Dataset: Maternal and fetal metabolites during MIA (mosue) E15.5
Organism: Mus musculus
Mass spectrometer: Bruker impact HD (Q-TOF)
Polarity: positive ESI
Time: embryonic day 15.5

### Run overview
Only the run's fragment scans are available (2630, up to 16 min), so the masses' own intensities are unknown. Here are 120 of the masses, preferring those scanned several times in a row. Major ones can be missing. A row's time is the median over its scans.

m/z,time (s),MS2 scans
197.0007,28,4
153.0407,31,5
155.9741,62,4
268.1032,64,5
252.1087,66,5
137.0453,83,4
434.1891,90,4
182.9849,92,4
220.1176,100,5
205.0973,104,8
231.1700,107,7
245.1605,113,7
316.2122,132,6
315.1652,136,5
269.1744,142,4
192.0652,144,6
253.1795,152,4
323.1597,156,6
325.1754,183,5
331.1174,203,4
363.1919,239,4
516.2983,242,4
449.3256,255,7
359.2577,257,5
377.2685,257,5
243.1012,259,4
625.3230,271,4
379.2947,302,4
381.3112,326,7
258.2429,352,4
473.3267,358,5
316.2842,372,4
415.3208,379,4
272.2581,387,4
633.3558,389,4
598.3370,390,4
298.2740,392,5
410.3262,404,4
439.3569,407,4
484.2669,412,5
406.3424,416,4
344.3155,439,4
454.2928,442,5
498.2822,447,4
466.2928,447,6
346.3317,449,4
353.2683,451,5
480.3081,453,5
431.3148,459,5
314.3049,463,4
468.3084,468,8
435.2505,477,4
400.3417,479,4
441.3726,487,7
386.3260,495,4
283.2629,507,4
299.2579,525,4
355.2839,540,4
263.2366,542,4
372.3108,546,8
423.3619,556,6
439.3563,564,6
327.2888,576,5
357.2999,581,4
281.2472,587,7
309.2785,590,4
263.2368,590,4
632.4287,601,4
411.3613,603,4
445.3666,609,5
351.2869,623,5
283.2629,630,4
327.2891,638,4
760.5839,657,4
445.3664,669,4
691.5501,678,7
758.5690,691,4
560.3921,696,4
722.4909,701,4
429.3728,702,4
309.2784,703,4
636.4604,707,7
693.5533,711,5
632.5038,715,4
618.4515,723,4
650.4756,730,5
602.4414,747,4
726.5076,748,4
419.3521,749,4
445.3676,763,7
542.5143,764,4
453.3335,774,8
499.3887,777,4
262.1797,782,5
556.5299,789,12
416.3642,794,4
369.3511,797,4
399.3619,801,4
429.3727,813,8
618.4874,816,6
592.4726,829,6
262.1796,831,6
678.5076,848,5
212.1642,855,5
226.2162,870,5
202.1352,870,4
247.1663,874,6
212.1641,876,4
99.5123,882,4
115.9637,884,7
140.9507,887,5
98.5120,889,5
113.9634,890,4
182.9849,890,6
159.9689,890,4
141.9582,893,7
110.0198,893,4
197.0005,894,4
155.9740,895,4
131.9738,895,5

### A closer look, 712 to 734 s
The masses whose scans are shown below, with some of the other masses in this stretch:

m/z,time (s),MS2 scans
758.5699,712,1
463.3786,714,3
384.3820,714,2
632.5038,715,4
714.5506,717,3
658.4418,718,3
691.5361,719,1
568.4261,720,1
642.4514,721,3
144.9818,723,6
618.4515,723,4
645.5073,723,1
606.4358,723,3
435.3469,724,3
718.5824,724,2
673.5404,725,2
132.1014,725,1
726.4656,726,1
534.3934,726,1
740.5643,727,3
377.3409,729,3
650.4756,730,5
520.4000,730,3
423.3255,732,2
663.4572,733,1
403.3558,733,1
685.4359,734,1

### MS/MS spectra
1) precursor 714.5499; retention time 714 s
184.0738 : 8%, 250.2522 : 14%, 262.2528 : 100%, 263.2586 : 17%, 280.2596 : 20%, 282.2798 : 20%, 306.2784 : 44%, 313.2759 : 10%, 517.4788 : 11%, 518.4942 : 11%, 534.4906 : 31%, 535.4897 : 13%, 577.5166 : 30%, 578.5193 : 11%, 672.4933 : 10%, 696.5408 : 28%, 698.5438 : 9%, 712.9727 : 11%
Probably HexCer 34:2;O3, C40H75NO9, as [M+H]+.
Assigned peaks: 250.2522 C17H32N+; 262.2528 C18H32N+; 306.2784 C20H36NO+; 518.4942 C34H64NO2+; 577.5166 C37H69O4+; 696.5408 C40H74NO8+

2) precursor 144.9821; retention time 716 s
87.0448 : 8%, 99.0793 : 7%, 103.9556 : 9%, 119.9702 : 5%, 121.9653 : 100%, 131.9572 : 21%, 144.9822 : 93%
Likely inorganic or metal-containing ion. This scan alone may not settle the call.

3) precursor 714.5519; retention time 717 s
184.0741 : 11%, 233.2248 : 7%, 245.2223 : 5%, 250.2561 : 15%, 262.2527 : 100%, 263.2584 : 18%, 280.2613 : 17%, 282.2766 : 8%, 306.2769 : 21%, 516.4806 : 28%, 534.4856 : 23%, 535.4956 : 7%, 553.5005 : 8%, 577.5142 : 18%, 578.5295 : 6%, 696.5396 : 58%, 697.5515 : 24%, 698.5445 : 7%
Probably HexCer 34:2;O3, C40H75NO9, as [M+H]+. This scan alone may not settle the call.
Assigned peaks: 262.2527 C18H32N+; 534.4856 C34H64NO3+; 696.5396 C40H74NO8+

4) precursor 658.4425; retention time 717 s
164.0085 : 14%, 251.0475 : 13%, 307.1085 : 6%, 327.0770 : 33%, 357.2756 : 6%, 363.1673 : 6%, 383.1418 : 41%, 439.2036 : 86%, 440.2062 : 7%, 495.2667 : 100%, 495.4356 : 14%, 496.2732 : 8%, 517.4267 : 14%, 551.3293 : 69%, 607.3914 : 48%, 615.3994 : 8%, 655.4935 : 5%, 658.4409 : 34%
The ion is C33H66NNaO8P+. Another ion of the same compound would help confirm this. Much of the strong signal is not assigned to this ion.

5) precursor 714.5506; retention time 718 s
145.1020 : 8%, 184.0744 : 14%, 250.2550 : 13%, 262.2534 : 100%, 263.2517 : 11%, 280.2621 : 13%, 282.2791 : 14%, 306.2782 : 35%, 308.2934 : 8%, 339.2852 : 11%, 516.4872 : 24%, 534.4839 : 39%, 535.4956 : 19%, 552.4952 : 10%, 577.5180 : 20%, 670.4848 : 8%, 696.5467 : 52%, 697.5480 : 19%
Probably HexCer 34:2;O3, C40H75NO9, as [M+H]+.
Assigned peaks: 262.2534 C18H32N+; 280.2621 C18H34NO+; 282.2791 C18H36NO+; 306.2782 C20H36NO+; 308.2934 C20H38NO+; 577.5180 C37H69O4+

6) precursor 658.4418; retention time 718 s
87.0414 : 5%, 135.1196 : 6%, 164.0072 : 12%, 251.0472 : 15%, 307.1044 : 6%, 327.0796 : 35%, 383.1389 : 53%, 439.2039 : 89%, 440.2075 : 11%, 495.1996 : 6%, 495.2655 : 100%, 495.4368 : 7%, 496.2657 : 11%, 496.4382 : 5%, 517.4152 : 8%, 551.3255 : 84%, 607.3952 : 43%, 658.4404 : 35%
The ion is C33H66NNaO8P+. Another ion of the same compound would help confirm this. Much of the strong signal is not assigned to this ion.

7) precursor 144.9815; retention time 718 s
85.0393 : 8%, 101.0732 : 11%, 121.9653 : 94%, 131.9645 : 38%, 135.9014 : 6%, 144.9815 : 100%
Likely inorganic or metal-containing ion. This scan alone may not settle the call.

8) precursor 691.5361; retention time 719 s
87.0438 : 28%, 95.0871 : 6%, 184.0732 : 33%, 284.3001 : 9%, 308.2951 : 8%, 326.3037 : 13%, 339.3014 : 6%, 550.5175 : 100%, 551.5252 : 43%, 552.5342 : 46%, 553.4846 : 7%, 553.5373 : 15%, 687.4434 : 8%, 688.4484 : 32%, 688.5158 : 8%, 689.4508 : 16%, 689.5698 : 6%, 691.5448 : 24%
Losses from the precursor: C2H8NO4P to 550.5175. Fragments with one fitting formula: 87.0438 C4H7O2+. No confident formula. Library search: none.

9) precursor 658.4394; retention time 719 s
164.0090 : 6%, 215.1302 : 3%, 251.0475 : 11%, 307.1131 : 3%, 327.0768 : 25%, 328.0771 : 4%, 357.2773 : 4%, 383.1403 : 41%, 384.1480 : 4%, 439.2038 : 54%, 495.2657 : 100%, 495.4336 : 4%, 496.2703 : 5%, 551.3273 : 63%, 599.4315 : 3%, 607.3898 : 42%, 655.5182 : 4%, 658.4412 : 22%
Tentative composition C33H66NNaO8P+. Another ion of the same compound would help confirm this. Much of the strong signal is not assigned to this ion.

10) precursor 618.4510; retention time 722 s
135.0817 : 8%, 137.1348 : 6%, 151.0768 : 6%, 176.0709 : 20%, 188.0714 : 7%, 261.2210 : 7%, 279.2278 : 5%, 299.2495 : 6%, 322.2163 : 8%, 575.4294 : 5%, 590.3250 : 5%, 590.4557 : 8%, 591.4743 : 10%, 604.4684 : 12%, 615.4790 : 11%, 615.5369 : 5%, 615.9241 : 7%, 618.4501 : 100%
Tentative composition C40H60NO4+.

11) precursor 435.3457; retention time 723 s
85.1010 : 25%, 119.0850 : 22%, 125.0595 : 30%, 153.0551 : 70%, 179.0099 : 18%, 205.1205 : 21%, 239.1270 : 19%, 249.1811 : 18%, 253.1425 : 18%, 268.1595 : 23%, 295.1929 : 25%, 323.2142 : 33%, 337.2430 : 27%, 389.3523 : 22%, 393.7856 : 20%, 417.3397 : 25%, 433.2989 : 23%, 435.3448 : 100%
Tentative composition C27H47O4+. Much of the strong signal is not assigned to this ion.

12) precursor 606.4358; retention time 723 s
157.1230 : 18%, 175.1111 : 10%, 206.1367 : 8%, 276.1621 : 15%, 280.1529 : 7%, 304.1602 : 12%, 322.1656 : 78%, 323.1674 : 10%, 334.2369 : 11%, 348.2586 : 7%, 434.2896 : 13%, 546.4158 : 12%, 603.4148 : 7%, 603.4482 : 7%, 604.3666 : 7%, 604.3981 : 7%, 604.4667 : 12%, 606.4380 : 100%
Tentative composition C35H60NO7+.

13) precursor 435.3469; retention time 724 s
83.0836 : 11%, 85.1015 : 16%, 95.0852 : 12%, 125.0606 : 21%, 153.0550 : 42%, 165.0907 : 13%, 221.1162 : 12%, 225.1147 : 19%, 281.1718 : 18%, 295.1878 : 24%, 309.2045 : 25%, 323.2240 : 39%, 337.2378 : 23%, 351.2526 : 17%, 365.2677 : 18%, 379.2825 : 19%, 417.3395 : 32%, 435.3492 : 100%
Fragments with one fitting formula: 95.0852 C7H11+, 85.1015 C6H13+. No confident formula. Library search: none.

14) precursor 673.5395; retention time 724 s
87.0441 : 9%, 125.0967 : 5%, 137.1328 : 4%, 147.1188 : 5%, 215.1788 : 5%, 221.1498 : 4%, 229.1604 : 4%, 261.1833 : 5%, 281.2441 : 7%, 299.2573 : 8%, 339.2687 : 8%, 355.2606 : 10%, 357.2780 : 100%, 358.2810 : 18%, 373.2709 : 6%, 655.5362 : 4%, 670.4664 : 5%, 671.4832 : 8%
[M+H]+ of C42H72O6; probably CCCCCCCCC=CCCCCCCCC(=O)OC1CCC2(C)C(C1)CC(O)C1C2CC(O)C2(C)C(C(C)CCC(=O)O)CCC12 or a near isomer. Likely class: Steroids and steroid derivatives.
Assigned peaks: 87.0441 C4H7O2+; 125.0967 C8H13O+; 137.1328 C10H17+; 215.1788 C16H23+; 299.2573 C18H35O3+; 339.2687 C24H35O+; 357.2780 C24H37O2+

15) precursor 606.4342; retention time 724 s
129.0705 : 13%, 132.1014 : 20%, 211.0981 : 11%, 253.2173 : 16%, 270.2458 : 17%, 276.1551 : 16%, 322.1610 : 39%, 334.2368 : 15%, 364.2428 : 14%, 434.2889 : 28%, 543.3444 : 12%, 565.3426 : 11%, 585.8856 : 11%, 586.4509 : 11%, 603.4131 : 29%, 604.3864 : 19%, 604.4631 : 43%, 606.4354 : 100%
Fragments with one fitting formula: 132.1014 C6H14NO2+. No confident formula. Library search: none.

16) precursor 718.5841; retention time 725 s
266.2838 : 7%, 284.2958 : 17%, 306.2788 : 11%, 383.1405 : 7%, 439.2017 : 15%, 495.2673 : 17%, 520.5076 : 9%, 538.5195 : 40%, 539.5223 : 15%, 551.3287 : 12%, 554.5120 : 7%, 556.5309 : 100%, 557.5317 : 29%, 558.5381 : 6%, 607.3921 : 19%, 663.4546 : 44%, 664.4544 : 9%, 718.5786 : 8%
[M+H]+ of HexCer 34:0;O3, C40H79NO9.

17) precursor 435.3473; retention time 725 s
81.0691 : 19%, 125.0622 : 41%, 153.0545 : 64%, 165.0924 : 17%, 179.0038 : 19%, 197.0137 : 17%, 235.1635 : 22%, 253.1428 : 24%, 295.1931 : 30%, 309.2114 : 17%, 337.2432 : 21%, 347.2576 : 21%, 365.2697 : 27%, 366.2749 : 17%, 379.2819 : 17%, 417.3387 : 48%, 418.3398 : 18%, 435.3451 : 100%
Tentative composition C27H47O4+. This scan alone may not settle the call.

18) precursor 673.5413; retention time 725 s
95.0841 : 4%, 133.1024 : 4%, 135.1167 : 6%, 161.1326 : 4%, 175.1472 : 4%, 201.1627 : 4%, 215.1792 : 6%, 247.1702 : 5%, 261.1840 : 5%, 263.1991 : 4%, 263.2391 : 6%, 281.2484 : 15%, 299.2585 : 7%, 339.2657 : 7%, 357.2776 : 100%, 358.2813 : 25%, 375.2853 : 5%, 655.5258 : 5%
[M+H]+ of C42H72O6; probably CCCCCCCCC=CCCCCCCCC(=O)OC1CCC2(C)C(C1)CC(O)C1C2CC(O)C2(C)C(C(C)CCC(=O)O)CCC12 or a near isomer. Likely class: Steroids and steroid derivatives.
Assigned peaks: 135.1167 C10H15+; 201.1627 C15H21+; 215.1792 C16H23+; 261.1840 C17H25O2+; 263.1991 C17H27O2+; 299.2585 C18H35O3+; 357.2776 C24H37O2+

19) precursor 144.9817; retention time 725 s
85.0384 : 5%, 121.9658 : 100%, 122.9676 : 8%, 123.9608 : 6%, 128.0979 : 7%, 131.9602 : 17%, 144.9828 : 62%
Likely inorganic or metal-containing ion.

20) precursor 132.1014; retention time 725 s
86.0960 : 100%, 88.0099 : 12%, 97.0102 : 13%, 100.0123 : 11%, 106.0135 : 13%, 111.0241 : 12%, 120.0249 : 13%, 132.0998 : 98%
Losses from the precursor: CH2O2 to 86.0960. Fragments with one fitting formula: 86.0960 C5H12N+. Often a marker: 86.0960 (leucine or isoleucine immonium); isomers are possible. Candidate ion formulas, none certain: C6H14NO2+, score 0.27. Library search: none.

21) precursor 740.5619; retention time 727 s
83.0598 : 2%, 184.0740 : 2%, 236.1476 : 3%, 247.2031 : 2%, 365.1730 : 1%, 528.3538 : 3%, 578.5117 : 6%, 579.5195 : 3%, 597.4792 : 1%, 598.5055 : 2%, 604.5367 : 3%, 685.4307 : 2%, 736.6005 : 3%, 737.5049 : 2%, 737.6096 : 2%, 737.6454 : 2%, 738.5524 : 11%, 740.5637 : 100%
Appears at about the same time as scan 16, and the two masses fit one molecule, C40H79NO9, as [M+H]+ there and [M+Na]+ here. That would make the ion C40H79NNaO9+.

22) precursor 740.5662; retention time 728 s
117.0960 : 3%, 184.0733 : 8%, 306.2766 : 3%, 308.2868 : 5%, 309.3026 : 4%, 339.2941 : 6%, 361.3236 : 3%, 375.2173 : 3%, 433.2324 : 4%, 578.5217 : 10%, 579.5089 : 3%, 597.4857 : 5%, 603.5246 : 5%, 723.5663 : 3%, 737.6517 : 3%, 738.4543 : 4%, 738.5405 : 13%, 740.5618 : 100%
Appears at about the same time as scan 16, and the two masses fit one molecule, C40H79NO9, as [M+H]+ there and [M+Na]+ here. From this scan alone: No confident formula. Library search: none.

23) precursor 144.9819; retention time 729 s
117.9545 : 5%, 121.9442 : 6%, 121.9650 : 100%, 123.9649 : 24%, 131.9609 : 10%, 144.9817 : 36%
Likely inorganic or metal-containing ion.

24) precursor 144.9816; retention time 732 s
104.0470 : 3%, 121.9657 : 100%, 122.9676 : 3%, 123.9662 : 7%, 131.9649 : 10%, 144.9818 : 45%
Likely inorganic or metal-containing ion.

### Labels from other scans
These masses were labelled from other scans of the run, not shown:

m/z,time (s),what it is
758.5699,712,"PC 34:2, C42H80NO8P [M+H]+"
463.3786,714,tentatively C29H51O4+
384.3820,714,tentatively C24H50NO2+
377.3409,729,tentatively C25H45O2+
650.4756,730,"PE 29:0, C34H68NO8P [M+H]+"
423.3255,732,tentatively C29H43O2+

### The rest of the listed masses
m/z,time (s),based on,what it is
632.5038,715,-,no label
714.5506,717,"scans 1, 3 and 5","likely HexCer 34:2;O3, C40H75NO9 [M+H]+"
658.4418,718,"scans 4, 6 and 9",probably C33H66NNaO8P+ (the spectrum may be mixed)
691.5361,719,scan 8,no label
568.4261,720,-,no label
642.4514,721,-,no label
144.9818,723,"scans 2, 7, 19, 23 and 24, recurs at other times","probably an inorganic or metal-containing ion (perhaps background, or a peak's tail)"
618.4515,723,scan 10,tentatively C40H60NO4+
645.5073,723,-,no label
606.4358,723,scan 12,tentatively C35H60NO7+
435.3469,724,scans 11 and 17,tentatively C27H47O4+ (the spectrum may be mixed)
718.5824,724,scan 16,"likely HexCer 34:0;O3, C40H79NO9 [M+H]+"
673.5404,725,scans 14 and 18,"likely CCCCCCCCC=CCCCCCCCC(=O)OC1CCC2(C)C(C1)CC(O)C1C2CC(O)C2(C)C(C(C)CCC(=O)O)CCC12 or an isomer, C42H72O6 [M+H]+"
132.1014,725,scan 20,no label
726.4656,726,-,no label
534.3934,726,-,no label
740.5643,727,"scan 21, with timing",probably [M+Na]+ of the molecule that gives 718.5824 (likely HexCer 34:0;O3)
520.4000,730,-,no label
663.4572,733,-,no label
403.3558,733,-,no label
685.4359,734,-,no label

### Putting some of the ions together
- At 724 s, 2 masses probably come from one molecule, likely HexCer 34:0;O3 (C40H79NO9): 718.5824 [M+H]+ and 740.5643 [M+Na]+.